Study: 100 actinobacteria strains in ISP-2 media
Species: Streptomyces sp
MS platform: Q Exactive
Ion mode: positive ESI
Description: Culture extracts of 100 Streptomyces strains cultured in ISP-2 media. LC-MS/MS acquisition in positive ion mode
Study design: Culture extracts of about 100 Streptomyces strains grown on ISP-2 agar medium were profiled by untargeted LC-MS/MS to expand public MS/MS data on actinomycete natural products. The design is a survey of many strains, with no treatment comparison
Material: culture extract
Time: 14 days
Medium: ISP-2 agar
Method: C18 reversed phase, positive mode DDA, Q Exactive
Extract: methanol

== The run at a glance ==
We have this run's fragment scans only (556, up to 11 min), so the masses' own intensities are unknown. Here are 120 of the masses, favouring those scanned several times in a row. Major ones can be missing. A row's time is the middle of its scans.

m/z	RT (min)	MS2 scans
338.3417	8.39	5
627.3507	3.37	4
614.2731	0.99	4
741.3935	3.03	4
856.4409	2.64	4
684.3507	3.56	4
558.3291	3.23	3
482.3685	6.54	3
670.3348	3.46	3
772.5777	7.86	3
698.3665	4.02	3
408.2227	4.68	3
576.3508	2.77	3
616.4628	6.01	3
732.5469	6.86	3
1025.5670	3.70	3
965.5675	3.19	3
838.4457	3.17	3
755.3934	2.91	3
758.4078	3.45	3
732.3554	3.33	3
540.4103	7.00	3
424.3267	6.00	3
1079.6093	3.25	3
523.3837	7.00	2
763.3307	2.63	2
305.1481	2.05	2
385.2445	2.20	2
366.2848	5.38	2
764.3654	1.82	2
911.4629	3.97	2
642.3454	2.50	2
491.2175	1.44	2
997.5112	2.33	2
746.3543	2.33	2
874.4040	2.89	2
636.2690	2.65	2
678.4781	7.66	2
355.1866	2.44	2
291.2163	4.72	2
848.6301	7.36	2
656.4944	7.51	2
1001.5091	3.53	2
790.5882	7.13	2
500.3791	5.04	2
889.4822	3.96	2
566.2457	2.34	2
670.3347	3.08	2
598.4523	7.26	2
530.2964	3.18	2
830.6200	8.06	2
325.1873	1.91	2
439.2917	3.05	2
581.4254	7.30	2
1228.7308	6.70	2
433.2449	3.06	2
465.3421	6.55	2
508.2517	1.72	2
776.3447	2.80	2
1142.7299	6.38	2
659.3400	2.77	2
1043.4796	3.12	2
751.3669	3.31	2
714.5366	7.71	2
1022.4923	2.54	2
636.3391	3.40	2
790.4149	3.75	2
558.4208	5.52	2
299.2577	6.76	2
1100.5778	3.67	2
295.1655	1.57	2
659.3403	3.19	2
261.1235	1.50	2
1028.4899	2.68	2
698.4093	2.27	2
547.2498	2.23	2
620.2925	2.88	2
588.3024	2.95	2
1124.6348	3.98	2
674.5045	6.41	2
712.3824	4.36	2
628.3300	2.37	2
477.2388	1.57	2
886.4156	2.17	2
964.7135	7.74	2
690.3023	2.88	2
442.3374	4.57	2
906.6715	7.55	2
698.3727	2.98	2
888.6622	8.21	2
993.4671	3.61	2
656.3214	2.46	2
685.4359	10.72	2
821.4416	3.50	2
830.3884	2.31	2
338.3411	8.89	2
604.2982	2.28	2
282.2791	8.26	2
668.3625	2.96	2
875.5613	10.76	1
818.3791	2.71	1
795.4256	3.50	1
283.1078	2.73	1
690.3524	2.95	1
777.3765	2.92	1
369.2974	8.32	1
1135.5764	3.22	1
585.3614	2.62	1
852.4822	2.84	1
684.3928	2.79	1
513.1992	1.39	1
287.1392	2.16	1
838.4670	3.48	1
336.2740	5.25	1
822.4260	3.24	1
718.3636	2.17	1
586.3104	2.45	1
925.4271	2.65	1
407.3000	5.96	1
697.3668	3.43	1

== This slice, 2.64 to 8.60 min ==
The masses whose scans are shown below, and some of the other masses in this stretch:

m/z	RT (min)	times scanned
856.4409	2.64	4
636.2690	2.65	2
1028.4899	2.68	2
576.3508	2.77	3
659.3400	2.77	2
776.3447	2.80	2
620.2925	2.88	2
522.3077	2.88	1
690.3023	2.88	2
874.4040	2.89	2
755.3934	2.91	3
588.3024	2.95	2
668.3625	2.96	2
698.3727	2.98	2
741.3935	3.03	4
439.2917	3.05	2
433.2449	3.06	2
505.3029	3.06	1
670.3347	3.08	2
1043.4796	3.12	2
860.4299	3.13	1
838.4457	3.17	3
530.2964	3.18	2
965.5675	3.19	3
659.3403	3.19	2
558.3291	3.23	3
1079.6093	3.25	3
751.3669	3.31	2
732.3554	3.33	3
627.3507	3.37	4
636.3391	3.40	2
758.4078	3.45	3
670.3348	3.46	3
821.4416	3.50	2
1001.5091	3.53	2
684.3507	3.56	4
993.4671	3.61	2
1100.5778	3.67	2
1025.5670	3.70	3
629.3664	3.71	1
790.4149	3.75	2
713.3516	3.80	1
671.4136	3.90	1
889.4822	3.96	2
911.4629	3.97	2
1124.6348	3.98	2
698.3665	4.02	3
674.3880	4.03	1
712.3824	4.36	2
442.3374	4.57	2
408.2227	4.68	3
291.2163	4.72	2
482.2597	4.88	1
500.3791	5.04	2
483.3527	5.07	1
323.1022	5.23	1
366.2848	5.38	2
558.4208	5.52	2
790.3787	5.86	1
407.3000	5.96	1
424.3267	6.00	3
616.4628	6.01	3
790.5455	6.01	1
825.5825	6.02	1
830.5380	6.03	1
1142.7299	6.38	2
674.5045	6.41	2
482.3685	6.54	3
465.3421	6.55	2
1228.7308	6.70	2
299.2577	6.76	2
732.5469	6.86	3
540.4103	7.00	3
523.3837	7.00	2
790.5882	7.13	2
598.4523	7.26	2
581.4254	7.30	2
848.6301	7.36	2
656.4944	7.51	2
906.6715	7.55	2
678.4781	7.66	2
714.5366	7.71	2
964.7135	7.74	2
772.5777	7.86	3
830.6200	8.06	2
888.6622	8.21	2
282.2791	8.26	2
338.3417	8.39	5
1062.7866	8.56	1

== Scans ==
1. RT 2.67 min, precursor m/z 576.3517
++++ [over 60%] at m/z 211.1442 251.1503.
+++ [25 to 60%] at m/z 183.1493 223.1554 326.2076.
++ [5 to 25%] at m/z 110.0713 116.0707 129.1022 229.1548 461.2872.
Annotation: Likely formula C28H45N7O6 ([M+H]+, ion C28H46N7O6+). (p = 0.99).
Ranked candidates for C28H45N7O6 [M+H]+:
  CC(C)CC(NC(=O)C1CCCN1C(=O)C(CC(C)C)NC(=O)C(N)Cc1cnc[nH]1)C(=O)N1CCCC1C(=O)O: 0.13
  CCC(C)C(NC(=O)C1CCCN1C(=O)C(NC(=O)C(N)Cc1cnc[nH]1)C(C)CC)C(=O)N1CCCC1C(=O)O (in silico): 0.04
  CCC(C)C(NC(=O)C(N)Cc1cnc[nH]1)C(=O)N1CCCC1C(=O)NC(CC(C)C)C(=O)N1CCCC1C(=O)O (in silico): 0.03
  none of these: 0.80
Peaks:
  110.0713 C5H8N3+
  116.0707 C5H10NO2+
  129.1022 C6H13N2O+
  183.1493 C10H19N2O+
  211.1442 C11H19N2O2+
  223.1554 C11H19N4O+
  229.1548 C11H21N2O3+
  461.2872 C23H37N6O4+

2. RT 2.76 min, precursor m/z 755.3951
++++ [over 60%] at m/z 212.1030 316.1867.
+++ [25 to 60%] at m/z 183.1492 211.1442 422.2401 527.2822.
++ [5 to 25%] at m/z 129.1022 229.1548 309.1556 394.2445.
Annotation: Likely formula C33H54N8O12 ([M+H]+, ion C33H55N8O12+). (p = 0.94).
Peaks:
  129.1022 C6H13N2O+
  183.1492 C10H19N2O+
  211.1442 C11H19N2O2+
  212.1030 C9H14N3O3+
  229.1548 C11H21N2O3+

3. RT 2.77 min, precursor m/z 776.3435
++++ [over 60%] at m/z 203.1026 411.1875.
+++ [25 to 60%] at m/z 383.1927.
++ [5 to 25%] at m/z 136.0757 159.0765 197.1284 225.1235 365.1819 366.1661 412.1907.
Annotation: Likely formula C35H49N7O13 ([M+H]+, ion C35H50N7O13+). (p = 0.92).
Ranked candidates for C35H49N7O13 [M+H]+:
  CC(C)CC(NC(=O)C1CCC(=O)N1)C(=O)NC(CC(=O)O)C(=O)NC(C)C(=O)NC(Cc1ccc(O)cc1)C(=O)N1CCCC1C(=O)NC(CO)C(=O)O (in silico): 0.10
  none of these: 0.90
Peaks:
  136.0757 C8H10NO+
  159.0765 C6H11N2O3+
  197.1284 C10H17N2O2+
  203.1026 C8H15N2O4+
  225.1235 C11H17N2O3+

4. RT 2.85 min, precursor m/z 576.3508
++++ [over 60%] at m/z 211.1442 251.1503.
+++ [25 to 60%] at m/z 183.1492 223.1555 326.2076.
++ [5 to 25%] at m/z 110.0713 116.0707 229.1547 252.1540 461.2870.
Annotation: Likely formula C28H45N7O6 ([M+H]+, ion C28H46N7O6+). (p = 1.00).
Ranked candidates for C28H45N7O6 [M+H]+:
  CC(C)CC(NC(=O)C1CCCN1C(=O)C(CC(C)C)NC(=O)C(N)Cc1cnc[nH]1)C(=O)N1CCCC1C(=O)O: 0.13
  CCC(C)C(NC(=O)C1CCCN1C(=O)C(NC(=O)C(N)Cc1cnc[nH]1)C(C)CC)C(=O)N1CCCC1C(=O)O (in silico): 0.04
  CCC(C)C(NC(=O)C(N)Cc1cnc[nH]1)C(=O)N1CCCC1C(=O)NC(CC(C)C)C(=O)N1CCCC1C(=O)O (in silico): 0.03
  none of these: 0.80
Peaks:
  110.0713 C5H8N3+
  116.0707 C5H10NO2+
  183.1492 C10H19N2O+
  211.1442 C11H19N2O2+
  223.1555 C11H19N4O+
  229.1547 C11H21N2O3+
  461.2870 C23H37N6O4+

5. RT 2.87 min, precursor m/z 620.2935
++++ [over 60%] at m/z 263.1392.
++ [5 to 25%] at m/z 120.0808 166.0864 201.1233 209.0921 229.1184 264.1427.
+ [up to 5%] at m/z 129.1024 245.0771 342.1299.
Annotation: The ion is C29H42N5O10+. (p = 1.00).
Peaks:
  120.0808 C8H10N+
  166.0864 C9H12NO2+
  201.1233 C9H17N2O3+
  209.0921 C10H13N2O3+
  229.1184 C10H17N2O4+
  263.1392 C14H19N2O3+

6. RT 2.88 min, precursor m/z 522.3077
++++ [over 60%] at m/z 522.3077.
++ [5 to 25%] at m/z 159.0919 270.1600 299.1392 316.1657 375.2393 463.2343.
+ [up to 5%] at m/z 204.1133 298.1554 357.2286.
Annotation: Precursor loses C3H9N to 463.2343. Low-mass fragments fit 159.0919 C10H11N2+.

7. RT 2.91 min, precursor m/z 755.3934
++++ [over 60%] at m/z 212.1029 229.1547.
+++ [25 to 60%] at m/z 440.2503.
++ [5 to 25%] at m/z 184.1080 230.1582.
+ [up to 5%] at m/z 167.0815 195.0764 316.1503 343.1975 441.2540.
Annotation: Likely formula C33H54N8O12 ([M+H]+, ion C33H55N8O12+). (p = 0.94).
Peaks:
  167.0815 C8H11N2O2+
  184.1080 C8H14N3O2+
  212.1029 C9H14N3O3+
  229.1547 C11H21N2O3+

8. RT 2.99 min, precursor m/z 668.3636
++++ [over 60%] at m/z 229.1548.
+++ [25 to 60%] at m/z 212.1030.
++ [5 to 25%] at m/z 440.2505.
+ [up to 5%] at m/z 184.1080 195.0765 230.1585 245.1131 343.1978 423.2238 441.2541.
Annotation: Likely formula C30H49N7O10 ([M+H]+, ion C30H50N7O10+). (p = 0.99).
Peaks:
  184.1080 C8H14N3O2+
  212.1030 C9H14N3O3+
  229.1548 C11H21N2O3+

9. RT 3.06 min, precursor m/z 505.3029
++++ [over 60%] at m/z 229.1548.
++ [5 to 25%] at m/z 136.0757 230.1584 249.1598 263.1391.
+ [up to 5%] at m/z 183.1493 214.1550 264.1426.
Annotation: [M+H]+ of C26H40N4O6; a weak lead is CCC(C)C(NC(=O)C1CCCN1C(=O)C(NC(=O)C(N)Cc1ccc(O)cc1)C(C)CC)C(=O)O or something close to it. (p = 0.51).
Peaks:
  136.0757 C8H10NO+
  229.1548 C11H21N2O3+
  249.1598 C14H21N2O2+
  263.1391 C14H19N2O3+

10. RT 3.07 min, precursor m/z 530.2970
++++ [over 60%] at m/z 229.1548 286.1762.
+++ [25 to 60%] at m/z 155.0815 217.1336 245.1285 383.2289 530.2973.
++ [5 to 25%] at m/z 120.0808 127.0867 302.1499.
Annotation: Likely formula C27H39N5O6 ([M+H]+, ion C27H40N5O6+). (p = 0.98).
Peaks:
  120.0808 C8H10N+
  127.0867 C6H11N2O+
  155.0815 C7H11N2O2+
  217.1336 C13H17N2O+
  229.1548 C11H21N2O3+
  245.1285 C14H17N2O2+
  286.1762 C13H24N3O4+
  302.1499 C16H20N3O3+
  383.2289 C18H31N4O5+
  530.2973 C27H40N5O6+ precursor

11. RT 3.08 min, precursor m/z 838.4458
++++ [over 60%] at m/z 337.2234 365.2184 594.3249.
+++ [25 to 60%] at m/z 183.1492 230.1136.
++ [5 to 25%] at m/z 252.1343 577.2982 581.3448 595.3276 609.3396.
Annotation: [M+H]+ of C41H59N9O10; a weak lead is CCC(C)C(NC(=O)C1CCCN1C(=O)CNC(=O)C1CCCN1C(=O)C(Cc1ccccc1)NC(=O)C1CCCN1)C(=O)N1CCCC1C(=O)NC(CC(N)=O)C(=O)O or something close to it. (p = 0.52). Likely class: Peptidomimetics.
Peaks:
  183.1492 C10H19N2O+
  230.1136 C9H16N3O4+
  252.1343 C12H18N3O3+

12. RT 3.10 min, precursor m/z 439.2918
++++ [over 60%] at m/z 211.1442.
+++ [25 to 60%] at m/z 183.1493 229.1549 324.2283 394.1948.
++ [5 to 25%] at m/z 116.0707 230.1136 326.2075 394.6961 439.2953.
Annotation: Likely formula C22H38N4O5 ([M+H]+, ion C22H39N4O5+). (p = 0.94).
Ranked candidates for C22H38N4O5 [M+H]+:
  CCC(C)C(N)C(=O)N1CCCC1C(=O)NC(CC(C)C)C(=O)N1CCCC1C(=O)O (in silico): 0.07
  CC(C)CC(N)C(=O)N1CCCC1C(=O)NC(CC(C)C)C(=O)N1CCCC1C(=O)O (in silico): 0.06
  CCC(C)C(NC(=O)C1CCCN1C(=O)C(N)CC(C)C)C(=O)N1CCCC1C(=O)O (in silico): 0.04
  none of these: 0.83
Peaks:
  116.0707 C5H10NO2+
  183.1493 C10H19N2O+
  211.1442 C11H19N2O2+
  229.1549 C11H21N2O3+
  230.1136 C9H16N3O4+
  324.2283 C17H30N3O3+
  326.2075 C16H28N3O4+
  439.2953 C22H39N4O5+ precursor

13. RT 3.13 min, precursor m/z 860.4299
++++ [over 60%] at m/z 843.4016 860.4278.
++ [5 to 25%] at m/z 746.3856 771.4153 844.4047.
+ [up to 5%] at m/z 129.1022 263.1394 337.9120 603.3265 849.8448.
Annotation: Comes out with scan 11, and the two masses fit one molecule, C41H59N9O10, as [M+H]+ there and [M+Na]+ here. The ion is then C41H59N9NaO10+.
Peaks:
  129.1022 C6H13N2O+
  843.4016 C41H56N8NaO10+ (loss of NH3)
  860.4278 C41H59N9NaO10+ precursor

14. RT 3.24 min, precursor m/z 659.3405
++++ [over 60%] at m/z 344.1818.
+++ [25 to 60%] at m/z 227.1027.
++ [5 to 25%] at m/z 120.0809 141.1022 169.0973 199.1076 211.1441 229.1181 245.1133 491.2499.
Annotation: Likely formula C32H46N6O9 ([M+H]+, ion C32H47N6O9+). (p = 0.96).
Ranked candidates for C32H46N6O9 [M+H]+:
  CC(N)C(=O)N1CCCC1C(=O)NC(Cc1ccccc1)C(=O)N1CCCC1C(=O)NC(CCC(=O)O)C(=O)NC(C(=O)O)C(C)C (in silico): 0.23
  none of these: 0.77
Peaks:
  120.0809 C8H10N+
  141.1022 C7H13N2O+
  169.0973 C8H13N2O2+
  199.1076 C9H15N2O3+
  211.1441 C11H19N2O2+
  229.1181 C10H17N2O4+
  344.1818 C15H26N3O6+
  491.2499 C24H35N4O7+

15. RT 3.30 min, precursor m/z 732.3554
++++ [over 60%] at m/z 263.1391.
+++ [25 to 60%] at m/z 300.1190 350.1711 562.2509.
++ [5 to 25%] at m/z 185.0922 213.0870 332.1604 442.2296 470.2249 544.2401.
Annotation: Likely formula C34H49N7O11 ([M+H]+, ion C34H50N7O11+). (p = 0.97).
Peaks:
  185.0922 C8H13N2O3+
  213.0870 C9H13N2O4+
  263.1391 C14H19N2O3+
  470.2249 C20H32N5O8+
  544.2401 C26H34N5O8+
  562.2509 C26H36N5O9+

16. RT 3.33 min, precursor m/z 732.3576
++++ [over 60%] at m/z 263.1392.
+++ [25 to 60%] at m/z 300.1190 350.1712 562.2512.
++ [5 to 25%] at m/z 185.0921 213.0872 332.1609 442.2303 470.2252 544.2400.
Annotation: Likely formula C34H49N7O11 ([M+H]+, ion C34H50N7O11+). (p = 0.97).
Peaks:
  185.0921 C8H13N2O3+
  263.1392 C14H19N2O3+
  470.2252 C20H32N5O8+
  544.2400 C26H34N5O8+
  562.2512 C26H36N5O9+

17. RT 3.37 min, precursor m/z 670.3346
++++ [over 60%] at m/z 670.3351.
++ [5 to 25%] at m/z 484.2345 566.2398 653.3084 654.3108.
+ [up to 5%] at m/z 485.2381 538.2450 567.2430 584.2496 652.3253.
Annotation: Best formula C34H42F3N7O4 as [M+H]+; not identified further.
Peaks:
  538.2450 C29H31F3N5O2+
  584.2496 C30H33F3N5O4+ (loss of C4H10N2)
  652.3253 C34H41F3N7O3+ (loss of H2O)
  653.3084 C34H40F3N6O4+ (loss of NH3)
  670.3351 C34H43F3N7O4+ precursor

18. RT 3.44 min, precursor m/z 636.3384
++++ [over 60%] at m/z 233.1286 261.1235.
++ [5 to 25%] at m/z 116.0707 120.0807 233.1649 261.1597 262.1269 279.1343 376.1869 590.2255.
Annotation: Likely formula C34H45N5O7 ([M+H]+, ion C34H46N5O7+). (p = 0.97).
Ranked candidates for C34H45N5O7 [M+H]+:
  CCC(C)C(NC(=O)C(N)Cc1ccccc1)C(=O)N1CCCC1C(=O)NC(Cc1ccc(O)cc1)C(=O)N1CCCC1C(=O)O (in silico): 0.07
  CC(C)CC(NC(=O)C(N)Cc1ccccc1)C(=O)N1CCCC1C(=O)NC(Cc1ccc(O)cc1)C(=O)N1CCCC1C(=O)O (in silico): 0.05
  none of these: 0.88
Peaks:
  116.0707 C5H10NO2+
  120.0807 C8H10N+
  233.1286 C13H17N2O2+
  233.1649 C14H21N2O+
  261.1235 C14H17N2O3+
  261.1597 C15H21N2O2+
  279.1343 C14H19N2O4+
  376.1869 C19H26N3O5+

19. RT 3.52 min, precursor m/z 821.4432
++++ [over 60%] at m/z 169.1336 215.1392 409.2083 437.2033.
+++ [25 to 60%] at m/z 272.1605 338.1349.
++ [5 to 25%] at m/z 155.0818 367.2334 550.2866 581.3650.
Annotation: Likely formula C38H60N8O12 ([M+H]+, ion C38H61N8O12+). (p = 0.92).
Ranked candidates for C38H60N8O12 [M+H]+:
  CC(C)CC(NC(=O)C(NC(=O)C1CCCN1C(=O)C(CCC(=O)O)NC(=O)C1CCC(=O)N1)C(C)C)C(=O)NCC(=O)N1CCCC1C(=O)NC(C(=O)O)C(C)C (in silico): 0.20
  none of these: 0.80
Peaks:
  155.0818 C7H11N2O2+
  169.1336 C9H17N2O+
  215.1392 C10H19N2O3+

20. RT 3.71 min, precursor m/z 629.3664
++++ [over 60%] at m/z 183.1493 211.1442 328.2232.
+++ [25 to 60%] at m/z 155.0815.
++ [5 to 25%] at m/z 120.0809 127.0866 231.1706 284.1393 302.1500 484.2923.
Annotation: [M+H]+ of C32H48N6O7; a weak lead is CCC(C)C(NC(=O)C1CCCN1C(=O)C(Cc1ccccc1)NC(=O)C1CCCN1C(=O)CN)C(=O)NC(C(=O)O)C(C)C or something close to it. (p = 0.52).
Ranked candidates for C32H48N6O7 [M+H]+:
  CCC(C)C(NC(=O)C1CCCN1C(=O)C(Cc1ccccc1)NC(=O)C1CCCN1C(=O)CN)C(=O)NC(C(=O)O)C(C)C: 0.42
  CC(C)CC(NC(=O)C1CCCN1C(=O)C(Cc1ccccc1)NC(=O)C1CCCN1C(=O)CN)C(=O)NC(C(=O)O)C(C)C (in silico): 0.07
  none of these: 0.51
Peaks:
  120.0809 C8H10N+
  127.0866 C6H11N2O+
  155.0815 C7H11N2O2+
  183.1493 C10H19N2O+
  211.1442 C11H19N2O2+
  231.1706 C11H23N2O3+
  284.1393 C16H18N3O2+
  302.1500 C16H20N3O3+
  328.2232 C16H30N3O4+
  484.2923 C26H38N5O4+

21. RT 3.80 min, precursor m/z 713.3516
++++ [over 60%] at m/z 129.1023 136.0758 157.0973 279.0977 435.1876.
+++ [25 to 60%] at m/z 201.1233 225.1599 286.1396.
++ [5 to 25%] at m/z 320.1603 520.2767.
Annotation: Low-mass fragments fit 157.0973 C7H13N2O2+, 136.0758 C8H10NO+, 129.1023 C6H13N2O+.

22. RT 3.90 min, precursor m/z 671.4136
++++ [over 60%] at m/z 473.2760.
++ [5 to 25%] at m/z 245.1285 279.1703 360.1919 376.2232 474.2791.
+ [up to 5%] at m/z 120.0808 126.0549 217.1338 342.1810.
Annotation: [M+H]+ of C35H54N6O7; a weak lead is CC(C)CC(NC(=O)C(Cc1ccccc1)NC(=O)C1CCCN1C(=O)C1CCCN1C(=O)C(NC(=O)C(N)C(C)C)C(C)C)C(=O)O or something close to it. (p = 0.58).
Peaks:
  120.0808 C8H10N+
  245.1285 C14H17N2O2+
  279.1703 C15H23N2O3+
  342.1810 C19H24N3O3+
  360.1919 C19H26N3O4+
  376.2232 C20H30N3O4+
  473.2760 C25H37N4O5+

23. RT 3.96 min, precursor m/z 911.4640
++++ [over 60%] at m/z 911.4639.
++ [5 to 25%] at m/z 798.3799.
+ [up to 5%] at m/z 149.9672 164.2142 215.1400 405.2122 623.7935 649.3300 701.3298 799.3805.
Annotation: [M+Na]+ of C46H64N8O10; a weak lead is CCC(C)C(NC(=O)C1CCCN1C(=O)CNC(=O)C1CCCN1C(=O)C(Cc1ccccc1)NC(=O)C1CCCN1C(=O)C(Cc1ccc(O)cc1)NC(=O)C(N)C(C)C)C(=O)O or something close to it. This ion alone may not settle the call. (p = 0.50).
Peaks:
  149.9672 C2NO7+
  911.4639 C46H64N8NaO10+ precursor

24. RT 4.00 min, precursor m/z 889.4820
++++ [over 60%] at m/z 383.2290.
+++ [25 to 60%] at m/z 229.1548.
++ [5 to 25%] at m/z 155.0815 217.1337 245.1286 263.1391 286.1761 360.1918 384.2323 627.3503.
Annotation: Elutes with scan 23, and together they fit one molecule, C46H64N8O10, as [M+Na]+ there and [M+H]+ here. [M+H]+ of C46H64N8O10; a weak lead is CCC(C)C(NC(=O)C1CCCN1C(=O)CNC(=O)C1CCCN1C(=O)C(Cc1ccccc1)NC(=O)C1CCCN1C(=O)C(Cc1ccc(O)cc1)NC(=O)C(N)C(C)C)C(=O)O or something close to it. (p = 0.51).
Ranked candidates for C46H64N8O10 [M+H]+:
  CCC(C)C(NC(=O)C1CCCN1C(=O)CNC(=O)C1CCCN1C(=O)C(Cc1ccccc1)NC(=O)C1CCCN1C(=O)C(Cc1ccc(O)cc1)NC(=O)C(N)C(C)C)C(=O)O: 0.37
  CCC(C)C(NC(=O)C1CCCN1C(=O)CNC(=O)C1CCCN1C(=O)C(Cc1ccccc1)NC(=O)C1CCCN1C(=O)C(NC(=O)C(N)Cc1ccc(O)cc1)C(C)C)C(=O)O (in silico): 0.03
  none of these: 0.60
Peaks:
  155.0815 C7H11N2O2+
  217.1337 C13H17N2O+
  229.1548 C11H21N2O3+
  245.1286 C14H17N2O2+
  263.1391 C14H19N2O3+

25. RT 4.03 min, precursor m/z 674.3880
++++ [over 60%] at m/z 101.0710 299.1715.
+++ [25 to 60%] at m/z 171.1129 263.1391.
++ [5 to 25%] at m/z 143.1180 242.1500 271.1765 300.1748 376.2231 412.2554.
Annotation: Low-mass fragments fit 143.1180 C7H15N2O+, 101.0710 C4H9N2O+.

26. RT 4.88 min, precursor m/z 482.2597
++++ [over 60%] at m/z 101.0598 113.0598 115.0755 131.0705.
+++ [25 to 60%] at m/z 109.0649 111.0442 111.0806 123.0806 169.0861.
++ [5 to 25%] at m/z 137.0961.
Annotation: Formula candidates: C21H40NO11+, score 0.86. If right, neutral C21H36O11, [M+NH4]+. Assuming C21H40NO11+: fragments: 169.0861 C9H13O3+, 137.0961 C9H13O+, 131.0705 C6H11O3+, 123.0806 C8H11O+, 115.0755 C6H11O2+, 113.0598 C6H9O2+, 111.0806 C7H11O+, 111.0442 C6H7O2+, 109.0649 C7H9O+, 101.0598 C5H9O2+.

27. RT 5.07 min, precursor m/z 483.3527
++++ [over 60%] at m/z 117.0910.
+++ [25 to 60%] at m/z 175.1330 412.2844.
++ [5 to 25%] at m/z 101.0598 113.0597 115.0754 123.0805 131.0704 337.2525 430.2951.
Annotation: Tentatively PPG (8), CC(O)COC(C)COC(C)COC(C)COC(C)COC(C)COC(C)COC(C)CO (C24H50O9, [M+H]+). (p = 0.67). Likely class: Organooxygen compounds.
Ranked candidates for C24H50O9 [M+H]+:
  PPG (8), CC(O)COC(C)COC(C)COC(C)COC(C)COC(C)COC(C)COC(C)CO: 0.67
  none of these: 0.33
Peaks:
  101.0598 C5H9O2+
  113.0597 C6H9O2+
  115.0754 C6H11O2+
  117.0910 C6H13O2+
  123.0805 C8H11O+
  131.0704 C6H11O3+
  175.1330 C9H19O3+

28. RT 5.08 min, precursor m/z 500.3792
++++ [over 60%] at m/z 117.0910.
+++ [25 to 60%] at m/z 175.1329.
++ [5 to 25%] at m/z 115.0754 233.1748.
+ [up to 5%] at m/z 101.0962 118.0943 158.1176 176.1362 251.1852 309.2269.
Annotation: Comes out with scan 27, and together they fit one molecule, C24H50O9, as [M+H]+ there and [M+NH4]+ here. Likely PPG (8), CC(O)COC(C)COC(C)COC(C)COC(C)COC(C)COC(C)COC(C)CO (C24H50O9, [M+NH4]+). (p = 0.77).
Ranked candidates for C24H50O9 [M+NH4]+:
  PPG (8), CC(O)COC(C)COC(C)COC(C)COC(C)COC(C)COC(C)COC(C)CO: 0.77
  OCCCOCCCOCCCOCCCOCCCOCCCOCCCOCCCO: 0.05
  CC(O)COC(C)COC(C)COC(C)COCC(C)OCC(C)OCC(C)OCC(C)O: 0.04
  none of these: 0.14
Peaks:
  115.0754 C6H11O2+
  117.0910 C6H13O2+
  175.1329 C9H19O3+
  233.1748 C12H25O4+

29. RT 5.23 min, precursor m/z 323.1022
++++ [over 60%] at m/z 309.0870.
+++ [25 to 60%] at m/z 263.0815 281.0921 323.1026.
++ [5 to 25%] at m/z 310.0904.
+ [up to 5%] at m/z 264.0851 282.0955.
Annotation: Tentatively COC(=O)c1cc2c([nH]c3ccccc32)c(-c2ccc(CO)o2)n1 (C18H14N2O4, [M+H]+). (p = 0.63).
Ranked candidates for C18H14N2O4 [M+H]+:
  COC(=O)c1cc2c([nH]c3ccccc32)c(-c2ccc(CO)o2)n1: 0.63
  none of these: 0.37
Peaks:
  263.0815 C16H11N2O2+ (loss of C2H4O2)
  281.0921 C16H13N2O3+ (loss of C2H2O)
  309.0870 C17H13N2O4+ (loss of CH2)
  323.1026 C18H15N2O4+ precursor

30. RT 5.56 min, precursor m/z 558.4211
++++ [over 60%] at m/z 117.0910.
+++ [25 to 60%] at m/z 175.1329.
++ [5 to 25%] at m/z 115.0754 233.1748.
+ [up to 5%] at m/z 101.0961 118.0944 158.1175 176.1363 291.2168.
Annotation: Tentatively PPG (9), CC(O)COC(C)COC(C)COC(C)COC(C)COC(C)COC(C)COC(C)COC(C)CO (C27H56O10, [M+NH4]+). (p = 0.67).
Ranked candidates for C27H56O10 [M+NH4]+:
  PPG (9), CC(O)COC(C)COC(C)COC(C)COC(C)COC(C)COC(C)COC(C)COC(C)CO: 0.67
  none of these: 0.33
Peaks:
  115.0754 C6H11O2+
  117.0910 C6H13O2+
  175.1329 C9H19O3+
  233.1748 C12H25O4+

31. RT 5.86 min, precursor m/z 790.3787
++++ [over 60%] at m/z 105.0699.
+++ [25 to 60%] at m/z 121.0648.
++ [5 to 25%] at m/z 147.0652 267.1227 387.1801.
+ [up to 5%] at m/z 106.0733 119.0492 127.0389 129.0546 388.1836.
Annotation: Tentative composition C44H56NO12+. This ion alone may not settle the call. (p = 0.73).
Peaks:
  105.0699 C8H9+
  121.0648 C8H9O+
  147.0652 C6H11O4+
  267.1227 C14H19O5+
  387.1801 C22H27O6+

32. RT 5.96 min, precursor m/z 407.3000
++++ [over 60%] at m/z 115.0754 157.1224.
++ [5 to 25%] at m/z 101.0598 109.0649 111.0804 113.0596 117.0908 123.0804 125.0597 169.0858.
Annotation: Tentative composition C21H43O7+. (p = 0.58).
Peaks:
  101.0598 C5H9O2+
  109.0649 C7H9O+
  111.0804 C7H11O+
  113.0596 C6H9O2+
  115.0754 C6H11O2+
  117.0908 C6H13O2+
  123.0804 C8H11O+
  125.0597 C7H9O2+
  157.1224 C9H17O2+
  169.0858 C9H13O3+

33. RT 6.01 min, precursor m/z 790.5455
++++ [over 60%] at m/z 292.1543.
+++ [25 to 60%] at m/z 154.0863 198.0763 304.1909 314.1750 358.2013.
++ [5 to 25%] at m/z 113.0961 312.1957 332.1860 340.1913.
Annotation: Tentative composition C45H76NO10+. (p = 0.53).
Peaks:
  113.0961 C7H13O+
  154.0863 C8H12NO2+
  198.0763 C9H12NO4+
  292.1543 C16H22NO4+
  304.1909 C18H26NO3+
  312.1957 C20H26NO2+
  314.1750 C19H24NO3+
  332.1860 C19H26NO4+
  340.1913 C21H26NO3+
  358.2013 C21H28NO4+

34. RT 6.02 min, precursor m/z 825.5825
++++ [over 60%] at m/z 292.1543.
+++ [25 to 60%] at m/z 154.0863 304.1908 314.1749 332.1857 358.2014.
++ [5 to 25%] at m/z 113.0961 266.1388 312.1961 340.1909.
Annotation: Low-mass fragments fit 154.0863 C8H12NO2+.

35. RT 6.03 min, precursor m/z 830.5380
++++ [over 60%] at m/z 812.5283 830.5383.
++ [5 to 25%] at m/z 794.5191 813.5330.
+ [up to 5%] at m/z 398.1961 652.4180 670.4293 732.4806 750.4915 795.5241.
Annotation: Precursor loses H2O to 812.5283, 2 H2O to 794.5191.

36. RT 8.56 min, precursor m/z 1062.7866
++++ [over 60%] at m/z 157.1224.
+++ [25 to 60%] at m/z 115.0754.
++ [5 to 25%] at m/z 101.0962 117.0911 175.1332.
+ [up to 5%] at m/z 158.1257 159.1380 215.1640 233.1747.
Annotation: Low-mass fragments fit 157.1224 C9H17O2+, 117.0911 C6H13O2+, 115.0754 C6H11O2+, 101.0962 C6H13O+.

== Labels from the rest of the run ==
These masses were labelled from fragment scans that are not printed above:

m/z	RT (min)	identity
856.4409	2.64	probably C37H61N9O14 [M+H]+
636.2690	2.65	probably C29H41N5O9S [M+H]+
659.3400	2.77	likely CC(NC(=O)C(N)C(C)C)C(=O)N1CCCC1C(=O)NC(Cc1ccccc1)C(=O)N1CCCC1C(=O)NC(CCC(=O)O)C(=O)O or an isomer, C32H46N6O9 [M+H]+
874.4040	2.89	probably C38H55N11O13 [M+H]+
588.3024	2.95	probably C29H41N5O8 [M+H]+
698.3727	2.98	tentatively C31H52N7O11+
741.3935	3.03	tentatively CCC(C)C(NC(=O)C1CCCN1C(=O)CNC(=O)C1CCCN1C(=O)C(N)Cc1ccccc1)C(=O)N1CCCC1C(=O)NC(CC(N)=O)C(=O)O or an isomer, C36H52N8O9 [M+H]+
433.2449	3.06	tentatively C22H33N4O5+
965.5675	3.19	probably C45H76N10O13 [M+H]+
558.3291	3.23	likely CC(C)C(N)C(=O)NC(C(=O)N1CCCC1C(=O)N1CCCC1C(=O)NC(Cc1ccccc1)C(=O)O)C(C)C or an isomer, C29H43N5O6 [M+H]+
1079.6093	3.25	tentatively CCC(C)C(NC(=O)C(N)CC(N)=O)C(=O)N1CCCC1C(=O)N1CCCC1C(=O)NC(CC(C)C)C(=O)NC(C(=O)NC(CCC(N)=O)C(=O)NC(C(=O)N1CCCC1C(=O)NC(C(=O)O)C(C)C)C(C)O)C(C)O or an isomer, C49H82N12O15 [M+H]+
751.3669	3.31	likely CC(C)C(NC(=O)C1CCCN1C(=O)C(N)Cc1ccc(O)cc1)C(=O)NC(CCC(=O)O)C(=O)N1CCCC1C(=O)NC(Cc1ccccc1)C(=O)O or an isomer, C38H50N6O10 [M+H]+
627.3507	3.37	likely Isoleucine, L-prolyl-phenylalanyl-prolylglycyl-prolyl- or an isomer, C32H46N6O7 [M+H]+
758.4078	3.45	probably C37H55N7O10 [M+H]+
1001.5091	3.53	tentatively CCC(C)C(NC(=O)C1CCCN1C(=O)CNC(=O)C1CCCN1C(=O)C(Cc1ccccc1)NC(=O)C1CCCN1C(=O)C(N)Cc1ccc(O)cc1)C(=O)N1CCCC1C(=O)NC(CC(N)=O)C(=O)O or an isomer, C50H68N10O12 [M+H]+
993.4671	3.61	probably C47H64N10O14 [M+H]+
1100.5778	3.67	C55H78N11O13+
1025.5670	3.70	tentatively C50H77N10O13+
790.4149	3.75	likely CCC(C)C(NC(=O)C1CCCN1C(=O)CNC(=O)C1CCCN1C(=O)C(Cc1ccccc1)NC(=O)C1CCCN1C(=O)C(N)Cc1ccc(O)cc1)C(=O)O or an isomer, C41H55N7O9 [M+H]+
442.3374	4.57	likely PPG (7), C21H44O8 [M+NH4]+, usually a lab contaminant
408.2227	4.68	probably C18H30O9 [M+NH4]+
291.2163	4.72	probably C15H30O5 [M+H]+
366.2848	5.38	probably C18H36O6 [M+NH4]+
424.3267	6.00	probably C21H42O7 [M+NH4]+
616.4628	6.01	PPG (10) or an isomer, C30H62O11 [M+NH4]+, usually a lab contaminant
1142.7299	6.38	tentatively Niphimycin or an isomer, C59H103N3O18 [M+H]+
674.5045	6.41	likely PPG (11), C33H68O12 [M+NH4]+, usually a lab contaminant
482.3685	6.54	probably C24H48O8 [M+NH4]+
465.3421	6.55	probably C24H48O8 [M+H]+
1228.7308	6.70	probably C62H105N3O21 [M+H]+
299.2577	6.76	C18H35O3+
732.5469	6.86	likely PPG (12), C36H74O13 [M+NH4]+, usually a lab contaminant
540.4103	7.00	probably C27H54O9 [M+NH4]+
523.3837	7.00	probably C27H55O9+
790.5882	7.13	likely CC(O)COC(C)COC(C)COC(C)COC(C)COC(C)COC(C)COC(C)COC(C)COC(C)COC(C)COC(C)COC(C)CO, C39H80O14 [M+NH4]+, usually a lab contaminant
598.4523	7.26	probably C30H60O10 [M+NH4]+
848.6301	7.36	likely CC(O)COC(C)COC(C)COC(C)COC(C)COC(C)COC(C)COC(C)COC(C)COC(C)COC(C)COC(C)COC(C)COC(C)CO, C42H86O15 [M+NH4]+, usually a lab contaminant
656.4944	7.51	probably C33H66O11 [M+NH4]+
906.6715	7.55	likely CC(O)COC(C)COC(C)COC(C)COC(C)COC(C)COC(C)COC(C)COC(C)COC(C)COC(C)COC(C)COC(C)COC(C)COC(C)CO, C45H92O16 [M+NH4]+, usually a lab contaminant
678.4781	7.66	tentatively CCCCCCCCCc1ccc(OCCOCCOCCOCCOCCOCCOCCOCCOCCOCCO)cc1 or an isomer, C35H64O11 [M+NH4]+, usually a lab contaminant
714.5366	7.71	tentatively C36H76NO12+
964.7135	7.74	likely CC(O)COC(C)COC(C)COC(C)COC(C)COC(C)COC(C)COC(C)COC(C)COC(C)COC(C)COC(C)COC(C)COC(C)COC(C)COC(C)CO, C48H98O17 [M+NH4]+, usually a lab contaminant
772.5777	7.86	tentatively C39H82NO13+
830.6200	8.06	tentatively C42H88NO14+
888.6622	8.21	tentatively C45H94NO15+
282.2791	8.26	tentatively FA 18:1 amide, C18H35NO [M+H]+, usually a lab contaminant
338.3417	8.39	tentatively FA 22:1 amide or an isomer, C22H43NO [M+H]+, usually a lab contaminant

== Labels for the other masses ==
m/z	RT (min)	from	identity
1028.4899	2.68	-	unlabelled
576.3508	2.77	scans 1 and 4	probably C28H45N7O6 [M+H]+
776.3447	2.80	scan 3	probably C35H49N7O13 [M+H]+
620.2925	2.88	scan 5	C29H42N5O10+
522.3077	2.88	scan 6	unlabelled
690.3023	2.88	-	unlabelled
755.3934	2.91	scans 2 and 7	probably C33H54N8O12 [M+H]+
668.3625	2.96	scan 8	probably C30H49N7O10 [M+H]+
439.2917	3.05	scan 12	probably C22H38N4O5 [M+H]+
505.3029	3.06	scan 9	tentatively CCC(C)C(NC(=O)C1CCCN1C(=O)C(NC(=O)C(N)Cc1ccc(O)cc1)C(C)CC)C(=O)O or an isomer, C26H40N4O6 [M+H]+
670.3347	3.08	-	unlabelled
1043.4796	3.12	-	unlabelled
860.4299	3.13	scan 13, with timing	probably [M+Na]+ of the molecule that gives 838.4457 (C41H59N9O10)
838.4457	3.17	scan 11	tentatively CCC(C)C(NC(=O)C1CCCN1C(=O)CNC(=O)C1CCCN1C(=O)C(Cc1ccccc1)NC(=O)C1CCCN1)C(=O)N1CCCC1C(=O)NC(CC(N)=O)C(=O)O or an isomer, C41H59N9O10 [M+H]+
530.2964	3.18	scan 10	probably C27H39N5O6 [M+H]+
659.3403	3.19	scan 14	probably C32H46N6O9 [M+H]+
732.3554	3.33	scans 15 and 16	probably C34H49N7O11 [M+H]+
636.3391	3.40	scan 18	probably C34H45N5O7 [M+H]+
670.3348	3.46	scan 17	probably C34H42F3N7O4 [M+H]+
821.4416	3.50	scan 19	probably C38H60N8O12 [M+H]+
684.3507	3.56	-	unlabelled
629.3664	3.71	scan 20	tentatively CCC(C)C(NC(=O)C1CCCN1C(=O)C(Cc1ccccc1)NC(=O)C1CCCN1C(=O)CN)C(=O)NC(C(=O)O)C(C)C or an isomer, C32H48N6O7 [M+H]+
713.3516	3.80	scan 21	unlabelled
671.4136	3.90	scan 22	tentatively CC(C)CC(NC(=O)C(Cc1ccccc1)NC(=O)C1CCCN1C(=O)C1CCCN1C(=O)C(NC(=O)C(N)C(C)C)C(C)C)C(=O)O or an isomer, C35H54N6O7 [M+H]+
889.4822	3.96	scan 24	tentatively CCC(C)C(NC(=O)C1CCCN1C(=O)CNC(=O)C1CCCN1C(=O)C(Cc1ccccc1)NC(=O)C1CCCN1C(=O)C(Cc1ccc(O)cc1)NC(=O)C(N)C(C)C)C(=O)O or an isomer, C46H64N8O10 [M+H]+
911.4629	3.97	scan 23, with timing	probably [M+Na]+ of the molecule that gives 889.4822 (C46H64N8O10)
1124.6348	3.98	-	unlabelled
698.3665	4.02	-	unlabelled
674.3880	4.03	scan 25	unlabelled
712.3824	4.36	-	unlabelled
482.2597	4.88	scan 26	unlabelled
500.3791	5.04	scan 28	likely PPG (8), C24H50O9 [M+NH4]+, usually a lab contaminant
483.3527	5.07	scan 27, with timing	probably [M+H]+ of the molecule that gives 500.3791 (likely PPG (8)), usually a lab contaminant
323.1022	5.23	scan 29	tentatively COC(=O)c1cc2c([nH]c3ccccc32)c(-c2ccc(CO)o2)n1, C18H14N2O4 [M+H]+
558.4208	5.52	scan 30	tentatively PPG (9), C27H56O10 [M+NH4]+, usually a lab contaminant
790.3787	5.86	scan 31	tentatively C44H56NO12+
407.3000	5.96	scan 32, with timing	probably [M+H]+ of the molecule that gives 424.3267 (C21H42O7)
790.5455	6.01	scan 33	tentatively C45H76NO10+
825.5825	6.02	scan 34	unlabelled
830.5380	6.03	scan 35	unlabelled
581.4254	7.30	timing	probably [M+H]+ of the molecule that gives 598.4523 (C30H60O10)
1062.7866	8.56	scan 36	unlabelled

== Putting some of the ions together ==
- At 3.17 min, 2 masses probably come from one molecule, tentatively CCC(C)C(NC(=O)C1CCCN1C(=O)CNC(=O)C1CCCN1C(=O)C(Cc1ccccc1)NC(=O)C1CCCN1)C(=O)N1CCCC1C(=O)NC(CC(N)=O)C(=O)O or an isomer (C41H59N9O10): 838.4457 [M+H]+ and 860.4299 [M+Na]+.
- At 3.96 min, 2 masses probably come from one molecule, tentatively CCC(C)C(NC(=O)C1CCCN1C(=O)CNC(=O)C1CCCN1C(=O)C(Cc1ccccc1)NC(=O)C1CCCN1C(=O)C(Cc1ccc(O)cc1)NC(=O)C(N)C(C)C)C(=O)O or an isomer (C46H64N8O10): 889.4822 [M+H]+ and 911.4629 [M+Na]+.
- At 5.04 min, 2 masses probably come from one molecule, likely PPG (8) (C24H50O9), usually a lab contaminant: 500.3791 [M+NH4]+ and 483.3527 [M+H]+.
- At 6.00 min, 2 masses probably come from one molecule, C21H42O7: 424.3267 [M+NH4]+ and 407.3000 [M+H]+.
- At 7.26 min, 2 masses probably come from one molecule, C30H60O10: 598.4523 [M+NH4]+ and 581.4254 [M+H]+.